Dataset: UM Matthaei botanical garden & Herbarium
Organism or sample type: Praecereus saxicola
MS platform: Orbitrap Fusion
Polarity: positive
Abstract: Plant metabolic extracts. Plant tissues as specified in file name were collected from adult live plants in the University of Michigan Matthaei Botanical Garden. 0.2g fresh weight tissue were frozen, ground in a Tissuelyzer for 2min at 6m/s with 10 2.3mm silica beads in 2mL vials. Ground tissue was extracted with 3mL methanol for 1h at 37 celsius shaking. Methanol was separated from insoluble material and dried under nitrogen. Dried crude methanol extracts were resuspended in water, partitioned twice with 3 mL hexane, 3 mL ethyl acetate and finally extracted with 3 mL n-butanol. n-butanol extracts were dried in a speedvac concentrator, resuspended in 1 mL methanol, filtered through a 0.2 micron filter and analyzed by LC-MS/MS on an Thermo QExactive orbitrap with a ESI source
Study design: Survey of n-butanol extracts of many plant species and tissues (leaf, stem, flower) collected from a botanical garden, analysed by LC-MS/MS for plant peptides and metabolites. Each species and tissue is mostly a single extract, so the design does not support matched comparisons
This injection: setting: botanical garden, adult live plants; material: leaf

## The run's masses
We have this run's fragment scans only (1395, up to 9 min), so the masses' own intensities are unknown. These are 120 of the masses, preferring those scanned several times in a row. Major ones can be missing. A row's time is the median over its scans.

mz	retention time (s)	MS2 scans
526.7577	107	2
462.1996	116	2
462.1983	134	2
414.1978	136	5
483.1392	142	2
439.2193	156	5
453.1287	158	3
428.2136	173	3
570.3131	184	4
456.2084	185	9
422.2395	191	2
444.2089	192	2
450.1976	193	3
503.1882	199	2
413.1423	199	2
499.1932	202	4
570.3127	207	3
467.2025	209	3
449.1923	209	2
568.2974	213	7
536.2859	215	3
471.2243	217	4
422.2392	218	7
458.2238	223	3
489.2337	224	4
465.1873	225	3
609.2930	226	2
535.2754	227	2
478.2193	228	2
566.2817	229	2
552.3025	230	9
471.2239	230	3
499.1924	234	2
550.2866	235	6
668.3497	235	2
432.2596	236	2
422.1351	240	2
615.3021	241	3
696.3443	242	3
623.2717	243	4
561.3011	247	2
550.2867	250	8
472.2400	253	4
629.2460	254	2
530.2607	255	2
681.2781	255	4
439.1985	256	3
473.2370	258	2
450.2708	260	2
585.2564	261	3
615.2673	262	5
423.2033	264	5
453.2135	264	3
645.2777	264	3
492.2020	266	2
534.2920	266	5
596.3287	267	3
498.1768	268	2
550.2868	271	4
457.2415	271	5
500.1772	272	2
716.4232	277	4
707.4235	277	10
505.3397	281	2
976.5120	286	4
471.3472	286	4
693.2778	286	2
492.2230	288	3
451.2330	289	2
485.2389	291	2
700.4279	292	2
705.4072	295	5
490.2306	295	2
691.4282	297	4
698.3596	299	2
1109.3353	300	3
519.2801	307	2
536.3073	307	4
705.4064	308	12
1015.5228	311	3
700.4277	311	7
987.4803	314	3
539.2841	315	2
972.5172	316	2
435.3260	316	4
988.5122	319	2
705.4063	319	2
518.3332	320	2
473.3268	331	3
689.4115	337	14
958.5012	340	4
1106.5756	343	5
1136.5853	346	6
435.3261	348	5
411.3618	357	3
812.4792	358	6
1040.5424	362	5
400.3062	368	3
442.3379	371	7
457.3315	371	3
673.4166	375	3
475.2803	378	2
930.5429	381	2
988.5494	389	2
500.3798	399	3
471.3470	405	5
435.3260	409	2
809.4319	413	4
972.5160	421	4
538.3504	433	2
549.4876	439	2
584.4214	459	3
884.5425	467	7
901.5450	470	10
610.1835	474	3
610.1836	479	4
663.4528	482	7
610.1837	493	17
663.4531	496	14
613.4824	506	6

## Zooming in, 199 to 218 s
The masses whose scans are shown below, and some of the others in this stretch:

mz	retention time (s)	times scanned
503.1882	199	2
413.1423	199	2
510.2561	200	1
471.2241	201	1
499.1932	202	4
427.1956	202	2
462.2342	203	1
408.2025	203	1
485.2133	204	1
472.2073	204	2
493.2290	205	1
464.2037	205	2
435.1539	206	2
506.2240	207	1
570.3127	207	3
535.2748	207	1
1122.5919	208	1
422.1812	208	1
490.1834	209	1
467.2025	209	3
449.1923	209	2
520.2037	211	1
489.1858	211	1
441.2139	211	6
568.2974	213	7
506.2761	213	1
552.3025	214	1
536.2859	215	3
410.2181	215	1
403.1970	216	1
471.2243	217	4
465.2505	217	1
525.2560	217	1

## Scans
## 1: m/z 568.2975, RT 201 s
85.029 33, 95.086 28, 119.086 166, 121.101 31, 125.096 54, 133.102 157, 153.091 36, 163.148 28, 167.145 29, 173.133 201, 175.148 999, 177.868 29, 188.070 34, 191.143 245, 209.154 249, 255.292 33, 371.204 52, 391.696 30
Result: Ion C25H46NO13+, likely [M+NH4]+ of C25H42O13; structure open. Confidence 0.95.
Peaks:
- 119.086 = C9H11+
- 125.096 = C8H13O+
- 133.102 = C10H13+
- 173.133 = C13H17+
- 175.148 = C13H19+
- 191.143 = C13H19O+
- 209.154 = C13H21O2+

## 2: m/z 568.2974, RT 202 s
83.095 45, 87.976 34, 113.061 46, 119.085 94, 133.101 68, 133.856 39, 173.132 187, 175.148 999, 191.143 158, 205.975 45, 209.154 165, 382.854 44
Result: Ion C25H46NO13+, likely [M+NH4]+ of C25H42O13; structure open. Confidence 0.94.
Peaks:
- 113.061 = C6H9O2+
- 119.085 = C9H11+
- 133.101 = C10H13+
- 173.132 = C13H17+
- 175.148 = C13H19+
- 191.143 = C13H19O+
- 209.154 = C13H21O2+

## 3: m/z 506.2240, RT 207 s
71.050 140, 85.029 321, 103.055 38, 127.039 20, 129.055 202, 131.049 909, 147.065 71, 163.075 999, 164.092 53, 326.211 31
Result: Ion C22H36NO12+, likely [M+NH4]+ of C22H32O12; structure open. Confidence 0.99.
Peaks:
- 71.050 = C4H7O+
- 85.029 = C4H5O2+
- 129.055 = C6H9O3+
- 131.049 = C9H7O+
- 147.065 = C6H11O4+
- 163.075 = C10H11O2+
- 164.092 = C6H14NO4+
Candidates for C22H32O12 [M+NH4]+, with the chance of each:
- COc1cc(C=CCO)ccc1OC1OC(COC2OC(C)C(O)C(O)C2O)C(O)C(O)C1O, p=0.19
- other, p=0.81

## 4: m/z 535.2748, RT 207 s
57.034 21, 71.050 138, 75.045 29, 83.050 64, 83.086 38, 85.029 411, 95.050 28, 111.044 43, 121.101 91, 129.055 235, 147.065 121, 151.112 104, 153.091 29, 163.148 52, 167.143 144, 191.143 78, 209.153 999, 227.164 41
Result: The ion is C25H43O12+. Confidence 0.99.
Peaks:
- 71.050 = C4H7O+
- 83.050 = C5H7O+
- 85.029 = C4H5O2+
- 111.044 = C6H7O2+
- 121.101 = C9H13+
- 129.055 = C6H9O3+
- 147.065 = C6H11O4+
- 151.112 = C10H15O+
- 163.148 = C12H19+
- 167.143 = C11H19O+
- 191.143 = C13H19O+
- 209.153 = C13H21O2+
- 227.164 = C13H23O3+

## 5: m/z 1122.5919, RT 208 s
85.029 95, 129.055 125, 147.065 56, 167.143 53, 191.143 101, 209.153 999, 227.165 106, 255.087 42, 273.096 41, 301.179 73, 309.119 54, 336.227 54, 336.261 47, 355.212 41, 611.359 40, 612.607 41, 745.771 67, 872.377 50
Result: Low-mass fragments fit 167.143 C11H19O+, 147.065 C6H11O4+, 129.055 C6H9O3+.

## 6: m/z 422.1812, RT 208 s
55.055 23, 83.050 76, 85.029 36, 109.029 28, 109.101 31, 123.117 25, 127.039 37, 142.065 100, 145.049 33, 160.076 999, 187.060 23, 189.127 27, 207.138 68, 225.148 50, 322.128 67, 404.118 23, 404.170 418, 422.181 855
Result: Best ion formula, uncertain: C21H28NO8+. Confidence 0.61.
Peaks:
- 83.050 = C5H7O+
- 142.065 = C10H8N+
- 160.076 = C10H10NO+
- 207.138 = C13H19O2+
- 225.148 = C13H21O3+
- 322.128 = C16H20NO6+
- 404.170 = C21H26NO7+
- 422.181 = C21H28NO8+ (precursor)

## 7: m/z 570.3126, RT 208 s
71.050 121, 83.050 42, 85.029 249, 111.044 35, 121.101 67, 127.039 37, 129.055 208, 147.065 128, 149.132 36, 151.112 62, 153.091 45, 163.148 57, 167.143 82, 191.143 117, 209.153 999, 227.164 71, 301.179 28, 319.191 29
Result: Best ion formula, uncertain: C25H48NO13+. Confidence 0.61.
Peaks:
- 71.050 = C4H7O+
- 83.050 = C5H7O+
- 85.029 = C4H5O2+
- 121.101 = C9H13+
- 129.055 = C6H9O3+
- 147.065 = C6H11O4+
- 151.112 = C10H15O+
- 153.091 = C9H13O2+
- 163.148 = C12H19+
- 167.143 = C11H19O+
- 191.143 = C13H19O+
- 209.153 = C13H21O2+
- 227.164 = C13H23O3+

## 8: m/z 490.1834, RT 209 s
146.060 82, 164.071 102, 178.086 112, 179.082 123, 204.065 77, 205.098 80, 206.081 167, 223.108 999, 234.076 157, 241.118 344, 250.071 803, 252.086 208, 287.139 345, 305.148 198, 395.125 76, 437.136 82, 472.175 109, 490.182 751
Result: No confident match or formula.

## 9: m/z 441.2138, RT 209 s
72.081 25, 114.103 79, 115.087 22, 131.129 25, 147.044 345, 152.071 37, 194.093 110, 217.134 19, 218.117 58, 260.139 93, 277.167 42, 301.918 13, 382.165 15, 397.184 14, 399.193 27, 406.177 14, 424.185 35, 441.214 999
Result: Best ion formula, uncertain: C23H29N4O5+. Confidence 0.51.
Peaks:
- 72.081 = C4H10N+
- 114.103 = C5H12N3+
- 115.087 = C5H11N2O+
- 131.129 = C5H15N4+
- 147.044 = C9H7O2+
- 152.071 = C8H10NO2+
- 194.093 = C9H12N3O2+
- 217.134 = C13H17N2O+
- 218.117 = C13H16NO2+
- 260.139 = C14H18N3O2+
- 277.167 = C16H23NO3+•
- 382.165 = C22H24NO5+
- 399.193 = C22H27N2O5+
- 406.177 = C23H24N3O4+
- 441.214 = C23H29N4O5+ (precursor)

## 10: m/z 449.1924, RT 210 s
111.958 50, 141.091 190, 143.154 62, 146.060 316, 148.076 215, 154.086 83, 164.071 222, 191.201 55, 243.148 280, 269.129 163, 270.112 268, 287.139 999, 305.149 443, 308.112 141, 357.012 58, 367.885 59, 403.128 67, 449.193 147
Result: Best ion formula, uncertain: C22H29N2O8+. Confidence 0.51.
Peaks:
- 141.091 = C8H13O2+
- 143.154 = C8H19N2+
- 146.060 = C9H8NO+
- 148.076 = C9H10NO+
- 154.086 = C8H12NO2+
- 164.071 = C9H10NO2+
- 243.148 = C15H19N2O+
- 269.129 = C16H17N2O2+
- 270.112 = C16H16NO3+
- 287.139 = C16H19N2O3+
- 305.149 = C16H21N2O4+
- 308.112 = C15H18NO6+
- 449.193 = C22H29N2O8+ (precursor)

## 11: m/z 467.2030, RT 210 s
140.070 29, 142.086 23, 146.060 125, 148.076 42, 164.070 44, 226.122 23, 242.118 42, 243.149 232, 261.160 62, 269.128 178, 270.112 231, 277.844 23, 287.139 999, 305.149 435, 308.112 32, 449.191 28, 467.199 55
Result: Ion C22H31N2O9+, likely [M+H]+ of C22H30N2O9; structure open. Confidence 0.86.
Peaks:
- 146.060 = C9H8NO+
- 148.076 = C9H10NO+
- 164.070 = C9H10NO2+
- 242.118 = C15H16NO2+
- 243.149 = C15H19N2O+
- 261.160 = C15H21N2O2+
- 269.128 = C16H17N2O2+
- 270.112 = C16H16NO3+
- 287.139 = C16H19N2O3+
- 305.149 = C16H21N2O4+
- 467.199 = C22H31N2O9+ (precursor)

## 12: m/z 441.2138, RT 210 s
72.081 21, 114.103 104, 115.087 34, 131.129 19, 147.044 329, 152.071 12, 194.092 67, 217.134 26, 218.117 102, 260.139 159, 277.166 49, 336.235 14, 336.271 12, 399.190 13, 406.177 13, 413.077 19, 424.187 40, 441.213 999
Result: Best ion formula, uncertain: C23H29N4O5+. Confidence 0.51.
Peaks:
- 72.081 = C4H10N+
- 114.103 = C5H12N3+
- 115.087 = C5H11N2O+
- 131.129 = C5H15N4+
- 147.044 = C9H7O2+
- 194.092 = C9H12N3O2+
- 217.134 = C13H17N2O+
- 218.117 = C13H16NO2+
- 260.139 = C14H18N3O2+
- 277.166 = C14H21N4O2+
- 424.187 = C23H26N3O5+
- 441.213 = C23H29N4O5+ (precursor)

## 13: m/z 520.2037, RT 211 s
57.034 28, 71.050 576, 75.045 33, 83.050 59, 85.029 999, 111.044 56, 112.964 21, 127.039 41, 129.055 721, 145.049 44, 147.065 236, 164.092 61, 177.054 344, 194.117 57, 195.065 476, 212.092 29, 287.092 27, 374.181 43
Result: Ion C22H34NO13+, likely [M+NH4]+ of C22H30O13; structure open. Confidence 0.97.
Peaks:
- 71.050 = C4H7O+
- 83.050 = C5H7O+
- 85.029 = C4H5O2+
- 111.044 = C6H7O2+
- 127.039 = C6H7O3+
- 129.055 = C6H9O3+
- 145.049 = C6H9O4+
- 147.065 = C6H11O4+
- 164.092 = C6H14NO4+
- 177.054 = C10H9O3+
- 194.117 = C11H16NO2+
- 195.065 = C10H11O4+
- 374.181 = C17H28NO8+

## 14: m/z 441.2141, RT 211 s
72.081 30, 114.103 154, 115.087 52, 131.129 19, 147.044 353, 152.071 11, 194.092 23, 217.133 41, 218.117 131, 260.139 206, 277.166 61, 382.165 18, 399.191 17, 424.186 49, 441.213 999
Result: Best ion formula, uncertain: C23H29N4O5+. Confidence 0.51.
Peaks:
- 72.081 = C4H10N+
- 114.103 = C5H12N3+
- 115.087 = C5H11N2O+
- 131.129 = C5H15N4+
- 147.044 = C9H7O2+
- 194.092 = C9H12N3O2+
- 217.133 = C13H17N2O+
- 218.117 = C13H16NO2+
- 260.139 = C14H18N3O2+
- 277.166 = C14H21N4O2+
- 382.165 = C22H24NO5+
- 399.191 = C22H27N2O5+
- 424.186 = C23H26N3O5+
- 441.213 = C23H29N4O5+ (precursor)

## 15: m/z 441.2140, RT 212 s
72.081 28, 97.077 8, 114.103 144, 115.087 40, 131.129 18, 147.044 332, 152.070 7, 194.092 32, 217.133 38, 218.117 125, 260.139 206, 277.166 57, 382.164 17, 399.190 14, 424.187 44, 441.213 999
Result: Best ion formula, uncertain: C23H29N4O5+. Confidence 0.51.
Peaks:
- 72.081 = C4H10N+
- 114.103 = C5H12N3+
- 115.087 = C5H11N2O+
- 131.129 = C5H15N4+
- 147.044 = C9H7O2+
- 194.092 = C9H12N3O2+
- 217.133 = C13H17N2O+
- 218.117 = C13H16NO2+
- 260.139 = C14H18N3O2+
- 277.166 = C14H21N4O2+
- 424.187 = C23H26N3O5+
- 441.213 = C23H29N4O5+ (precursor)

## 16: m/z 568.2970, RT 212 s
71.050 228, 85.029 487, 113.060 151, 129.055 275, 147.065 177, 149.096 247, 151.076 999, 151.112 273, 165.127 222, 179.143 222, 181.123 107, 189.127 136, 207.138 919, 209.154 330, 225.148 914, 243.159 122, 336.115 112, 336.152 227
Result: Ion C25H46NO13+, likely [M+NH4]+ of C25H42O13; structure open. Confidence 0.77.
Peaks:
- 71.050 = C4H7O+
- 85.029 = C4H5O2+
- 113.060 = C6H9O2+
- 129.055 = C6H9O3+
- 147.065 = C6H11O4+
- 149.096 = C10H13O+
- 151.076 = C9H11O2+
- 151.112 = C10H15O+
- 165.127 = C11H17O+
- 179.143 = C12H19O+
- 181.123 = C11H17O2+
- 189.127 = C13H17O+
- 207.138 = C13H19O2+
- 209.154 = C13H21O2+
- 225.148 = C13H21O3+
- 243.159 = C13H23O4+

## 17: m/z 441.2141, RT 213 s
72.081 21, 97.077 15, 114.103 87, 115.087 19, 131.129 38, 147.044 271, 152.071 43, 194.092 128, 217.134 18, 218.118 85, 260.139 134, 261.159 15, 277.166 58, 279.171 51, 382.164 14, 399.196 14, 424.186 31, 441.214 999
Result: Best ion formula, uncertain: C23H29N4O5+. Confidence 0.51.
Peaks:
- 72.081 = C4H10N+
- 97.077 = C5H9N2+
- 114.103 = C5H12N3+
- 115.087 = C5H11N2O+
- 131.129 = C5H15N4+
- 147.044 = C9H7O2+
- 152.071 = C8H10NO2+
- 194.092 = C9H12N3O2+
- 217.134 = C13H17N2O+
- 218.118 = C13H16NO2+
- 260.139 = C14H18N3O2+
- 261.159 = C15H21N2O2+
- 277.166 = C14H21N4O2+
- 279.171 = C15H23N2O3+
- 382.164 = C22H24NO5+
- 424.186 = C23H26N3O5+
- 441.214 = C23H29N4O5+ (precursor)

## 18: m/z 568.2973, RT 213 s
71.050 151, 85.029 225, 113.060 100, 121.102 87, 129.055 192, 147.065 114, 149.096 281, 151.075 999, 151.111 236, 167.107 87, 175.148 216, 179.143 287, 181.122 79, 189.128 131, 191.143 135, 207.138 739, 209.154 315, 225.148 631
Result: Ion C25H46NO13+, likely [M+NH4]+ of C25H42O13; structure open. Confidence 0.78.
Peaks:
- 71.050 = C4H7O+
- 85.029 = C4H5O2+
- 113.060 = C6H9O2+
- 121.102 = C9H13+
- 129.055 = C6H9O3+
- 147.065 = C6H11O4+
- 149.096 = C10H13O+
- 151.075 = C9H11O2+
- 151.111 = C10H15O+
- 167.107 = C10H15O2+
- 175.148 = C13H19+
- 179.143 = C12H19O+
- 181.122 = C11H17O2+
- 189.128 = C13H17O+
- 191.143 = C13H19O+
- 207.138 = C13H19O2+
- 209.154 = C13H21O2+
- 225.148 = C13H21O3+

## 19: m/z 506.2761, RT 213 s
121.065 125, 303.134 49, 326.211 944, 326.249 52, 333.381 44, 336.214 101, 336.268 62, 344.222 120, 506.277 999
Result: The ion is C27H40NO8+. Confidence 0.98. Likely class: Organooxygen compounds.
Peaks:
- 121.065 = C8H9O+
- 326.211 = C21H28NO2+
- 336.268 = C24H34N+
- 344.222 = C21H30NO3+
- 506.277 = C27H40NO8+ (precursor)

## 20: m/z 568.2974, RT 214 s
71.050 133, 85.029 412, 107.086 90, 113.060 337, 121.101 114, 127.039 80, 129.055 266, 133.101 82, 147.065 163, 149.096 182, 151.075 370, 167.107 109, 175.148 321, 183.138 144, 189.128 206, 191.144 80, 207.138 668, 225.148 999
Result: Ion C25H46NO13+, likely [M+NH4]+ of C25H42O13; structure open. Confidence 0.79.
Peaks:
- 71.050 = C4H7O+
- 85.029 = C4H5O2+
- 107.086 = C8H11+
- 113.060 = C6H9O2+
- 121.101 = C9H13+
- 127.039 = C6H7O3+
- 129.055 = C6H9O3+
- 133.101 = C10H13+
- 147.065 = C6H11O4+
- 149.096 = C10H13O+
- 151.075 = C9H11O2+
- 167.107 = C10H15O2+
- 175.148 = C13H19+
- 183.138 = C11H19O2+
- 189.128 = C13H17O+
- 191.144 = C13H19O+
- 207.138 = C13H19O2+
- 225.148 = C13H21O3+

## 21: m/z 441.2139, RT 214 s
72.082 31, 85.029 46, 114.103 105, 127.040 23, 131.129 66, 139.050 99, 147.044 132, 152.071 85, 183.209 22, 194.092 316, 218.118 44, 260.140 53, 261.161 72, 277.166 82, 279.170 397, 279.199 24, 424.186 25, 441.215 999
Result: Low-mass fragments fit 152.071 C8H10NO2+, 139.050 C6H7N2O2+, 131.129 C5H15N4+, 85.029 C4H5O2+. Candidate ion formulas, none certain: C23H29N4O5+ 0.24.

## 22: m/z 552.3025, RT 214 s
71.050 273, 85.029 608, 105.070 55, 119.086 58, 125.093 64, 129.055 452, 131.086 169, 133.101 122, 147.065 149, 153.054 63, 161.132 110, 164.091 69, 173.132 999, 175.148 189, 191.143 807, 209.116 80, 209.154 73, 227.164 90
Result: Ion C25H46NO12+, likely [M+NH4]+ of C25H42O12; structure open. Confidence 0.92.
Peaks:
- 71.050 = C4H7O+
- 85.029 = C4H5O2+
- 105.070 = C8H9+
- 119.086 = C9H11+
- 129.055 = C6H9O3+
- 131.086 = C10H11+
- 133.101 = C10H13+
- 147.065 = C6H11O4+
- 153.054 = C8H9O3+
- 161.132 = C12H17+
- 164.091 = C6H14NO4+
- 173.132 = C13H17+
- 175.148 = C13H19+
- 191.143 = C13H19O+
- 209.154 = C13H21O2+
- 227.164 = C13H23O3+

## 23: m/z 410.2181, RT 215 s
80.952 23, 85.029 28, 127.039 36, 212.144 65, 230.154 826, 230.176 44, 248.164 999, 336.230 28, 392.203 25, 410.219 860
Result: Neutral losses: C6H10O5 to 248.164, C6H12O6 to 230.154. Candidate ion formulas, none certain: C21H32NO7+ 0.14.

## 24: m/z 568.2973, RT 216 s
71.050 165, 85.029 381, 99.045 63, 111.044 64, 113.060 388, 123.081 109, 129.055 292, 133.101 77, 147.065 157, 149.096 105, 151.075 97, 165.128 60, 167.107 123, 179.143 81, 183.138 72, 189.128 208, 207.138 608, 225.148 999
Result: Ion C25H46NO13+, likely [M+NH4]+ of C25H42O13; structure open. Confidence 0.80.
Peaks:
- 71.050 = C4H7O+
- 85.029 = C4H5O2+
- 99.045 = C5H7O2+
- 111.044 = C6H7O2+
- 113.060 = C6H9O2+
- 123.081 = C8H11O+
- 129.055 = C6H9O3+
- 133.101 = C10H13+
- 147.065 = C6H11O4+
- 149.096 = C10H13O+
- 151.075 = C9H11O2+
- 165.128 = C11H17O+
- 167.107 = C10H15O2+
- 179.143 = C12H19O+
- 183.138 = C11H19O2+
- 189.128 = C13H17O+
- 207.138 = C13H19O2+
- 225.148 = C13H21O3+

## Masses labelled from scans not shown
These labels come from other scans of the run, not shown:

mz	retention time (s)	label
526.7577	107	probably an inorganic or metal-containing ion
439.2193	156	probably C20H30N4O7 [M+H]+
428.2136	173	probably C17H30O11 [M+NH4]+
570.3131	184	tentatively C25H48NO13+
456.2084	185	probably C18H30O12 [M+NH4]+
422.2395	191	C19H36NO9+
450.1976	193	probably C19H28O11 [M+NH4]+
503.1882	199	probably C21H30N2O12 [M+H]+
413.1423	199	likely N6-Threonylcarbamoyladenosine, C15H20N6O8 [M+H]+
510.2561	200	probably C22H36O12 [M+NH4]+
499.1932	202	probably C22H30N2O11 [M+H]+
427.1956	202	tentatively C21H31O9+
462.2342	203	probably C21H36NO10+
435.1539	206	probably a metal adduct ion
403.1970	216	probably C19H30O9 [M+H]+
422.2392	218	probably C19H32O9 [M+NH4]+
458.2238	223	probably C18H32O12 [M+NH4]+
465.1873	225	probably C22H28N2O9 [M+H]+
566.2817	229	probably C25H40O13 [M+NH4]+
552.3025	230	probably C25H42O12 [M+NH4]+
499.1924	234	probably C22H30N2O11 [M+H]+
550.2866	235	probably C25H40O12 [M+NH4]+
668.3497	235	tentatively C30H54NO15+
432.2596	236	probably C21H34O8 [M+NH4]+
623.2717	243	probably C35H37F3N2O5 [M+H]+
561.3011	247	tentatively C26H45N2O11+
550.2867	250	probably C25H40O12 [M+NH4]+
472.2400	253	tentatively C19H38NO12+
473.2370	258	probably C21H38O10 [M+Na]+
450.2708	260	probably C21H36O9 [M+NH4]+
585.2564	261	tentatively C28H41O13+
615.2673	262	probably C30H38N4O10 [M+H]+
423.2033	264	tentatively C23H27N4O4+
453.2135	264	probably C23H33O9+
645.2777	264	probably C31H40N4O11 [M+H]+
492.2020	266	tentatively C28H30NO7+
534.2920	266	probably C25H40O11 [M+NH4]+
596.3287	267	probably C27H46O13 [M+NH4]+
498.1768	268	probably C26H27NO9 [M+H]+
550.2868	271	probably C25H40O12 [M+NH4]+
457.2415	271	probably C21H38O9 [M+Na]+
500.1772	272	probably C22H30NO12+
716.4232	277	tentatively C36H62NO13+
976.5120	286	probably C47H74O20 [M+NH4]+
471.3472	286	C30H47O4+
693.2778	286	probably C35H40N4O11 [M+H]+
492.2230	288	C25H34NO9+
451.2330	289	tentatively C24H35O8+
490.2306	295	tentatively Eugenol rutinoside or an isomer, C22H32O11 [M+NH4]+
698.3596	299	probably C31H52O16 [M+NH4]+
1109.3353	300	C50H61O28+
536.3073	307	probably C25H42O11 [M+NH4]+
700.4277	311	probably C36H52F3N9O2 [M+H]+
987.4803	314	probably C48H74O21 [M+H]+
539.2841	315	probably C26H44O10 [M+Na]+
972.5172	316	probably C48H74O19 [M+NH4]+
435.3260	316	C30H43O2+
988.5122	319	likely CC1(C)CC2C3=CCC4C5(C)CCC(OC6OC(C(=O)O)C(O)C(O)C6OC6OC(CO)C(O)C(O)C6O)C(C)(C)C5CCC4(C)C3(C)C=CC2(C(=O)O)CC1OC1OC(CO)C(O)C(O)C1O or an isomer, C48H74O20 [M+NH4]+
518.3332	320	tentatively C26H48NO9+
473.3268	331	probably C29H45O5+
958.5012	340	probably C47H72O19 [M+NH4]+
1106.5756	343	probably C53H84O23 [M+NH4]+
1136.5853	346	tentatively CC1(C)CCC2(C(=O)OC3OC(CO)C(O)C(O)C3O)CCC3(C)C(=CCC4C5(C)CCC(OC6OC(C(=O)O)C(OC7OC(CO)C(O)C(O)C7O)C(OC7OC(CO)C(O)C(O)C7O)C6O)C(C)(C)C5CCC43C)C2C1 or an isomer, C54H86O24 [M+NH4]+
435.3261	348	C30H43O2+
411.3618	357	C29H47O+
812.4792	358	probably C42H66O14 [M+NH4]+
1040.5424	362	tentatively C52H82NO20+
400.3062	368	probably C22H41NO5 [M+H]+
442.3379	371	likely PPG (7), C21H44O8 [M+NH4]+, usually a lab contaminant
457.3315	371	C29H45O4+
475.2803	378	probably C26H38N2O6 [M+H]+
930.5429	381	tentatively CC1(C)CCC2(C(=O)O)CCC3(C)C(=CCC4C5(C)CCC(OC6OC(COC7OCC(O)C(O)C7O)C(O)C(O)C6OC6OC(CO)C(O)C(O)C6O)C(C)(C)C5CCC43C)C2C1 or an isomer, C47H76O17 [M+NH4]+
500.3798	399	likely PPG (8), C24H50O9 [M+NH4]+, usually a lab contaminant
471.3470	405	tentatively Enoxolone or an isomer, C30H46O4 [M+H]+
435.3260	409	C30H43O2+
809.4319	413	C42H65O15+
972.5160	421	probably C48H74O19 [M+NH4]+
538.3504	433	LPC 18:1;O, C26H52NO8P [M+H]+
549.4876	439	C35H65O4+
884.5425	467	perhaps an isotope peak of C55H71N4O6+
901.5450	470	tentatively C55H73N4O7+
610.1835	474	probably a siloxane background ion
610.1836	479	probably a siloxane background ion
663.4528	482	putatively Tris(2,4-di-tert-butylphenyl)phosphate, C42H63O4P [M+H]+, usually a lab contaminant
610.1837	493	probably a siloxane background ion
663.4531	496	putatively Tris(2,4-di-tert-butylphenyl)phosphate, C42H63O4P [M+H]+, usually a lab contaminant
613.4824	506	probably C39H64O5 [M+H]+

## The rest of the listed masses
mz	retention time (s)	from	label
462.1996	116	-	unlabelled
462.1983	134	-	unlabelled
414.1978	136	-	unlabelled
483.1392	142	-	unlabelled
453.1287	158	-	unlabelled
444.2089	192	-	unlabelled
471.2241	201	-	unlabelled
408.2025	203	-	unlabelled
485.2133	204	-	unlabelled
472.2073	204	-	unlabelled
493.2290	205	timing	probably [M+H]+ of the molecule that gives 510.2561 (C22H36O12)
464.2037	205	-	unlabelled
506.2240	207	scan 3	probably C22H32O12 [M+NH4]+
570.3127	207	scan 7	tentatively C25H48NO13+
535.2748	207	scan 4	C25H43O12+
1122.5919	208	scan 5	unlabelled
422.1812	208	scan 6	tentatively C21H28NO8+
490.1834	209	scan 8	unlabelled
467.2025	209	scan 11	probably C22H30N2O9 [M+H]+
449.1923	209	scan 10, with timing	probably [M+H-H2O]+ of the molecule that gives 467.2025 (C22H30N2O9)
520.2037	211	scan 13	probably C22H30O13 [M+NH4]+
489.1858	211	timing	probably [M+Na]+ of the molecule that gives 467.2025 (C22H30N2O9)
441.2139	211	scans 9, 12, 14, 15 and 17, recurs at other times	tentatively C23H29N4O5+ (perhaps background, or a peak's tail)
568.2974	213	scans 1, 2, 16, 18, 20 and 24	probably C25H42O13 [M+NH4]+
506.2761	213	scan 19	C27H40NO8+
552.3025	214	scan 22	probably C25H42O12 [M+NH4]+
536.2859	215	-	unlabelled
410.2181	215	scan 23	unlabelled
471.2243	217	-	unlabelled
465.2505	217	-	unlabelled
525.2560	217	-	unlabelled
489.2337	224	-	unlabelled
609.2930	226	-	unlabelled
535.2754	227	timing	probably [M+H]+ of the molecule that gives 552.3025 (C25H42O12)
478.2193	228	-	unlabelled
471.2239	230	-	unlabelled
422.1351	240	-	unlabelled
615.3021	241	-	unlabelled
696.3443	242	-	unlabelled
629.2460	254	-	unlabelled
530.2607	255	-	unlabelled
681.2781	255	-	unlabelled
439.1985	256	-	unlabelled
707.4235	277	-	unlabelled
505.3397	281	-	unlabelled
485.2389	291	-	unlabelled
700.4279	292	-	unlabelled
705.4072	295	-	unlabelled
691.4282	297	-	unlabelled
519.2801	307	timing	probably [M+H]+ of the molecule that gives 536.3073 (C25H42O11)
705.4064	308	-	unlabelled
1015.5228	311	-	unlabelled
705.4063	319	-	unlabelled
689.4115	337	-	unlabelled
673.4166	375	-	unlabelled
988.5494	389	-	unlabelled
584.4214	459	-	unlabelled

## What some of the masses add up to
- At 200 s, 2 masses probably come from one molecule, C22H36O12: 510.2561 [M+NH4]+ and 493.2290 [M+H]+.
- At 209 s, 3 masses probably come from one molecule, C22H30N2O9: 467.2025 [M+H]+, 489.1858 [M+Na]+ and 449.1923 [M+H-H2O]+.
- At 230 s, 2 masses probably come from one molecule, C25H42O12: 552.3025 [M+NH4]+ and 535.2754 [M+H]+.
- At 307 s, 2 masses probably come from one molecule, C25H42O11: 536.3073 [M+NH4]+ and 519.2801 [M+H]+.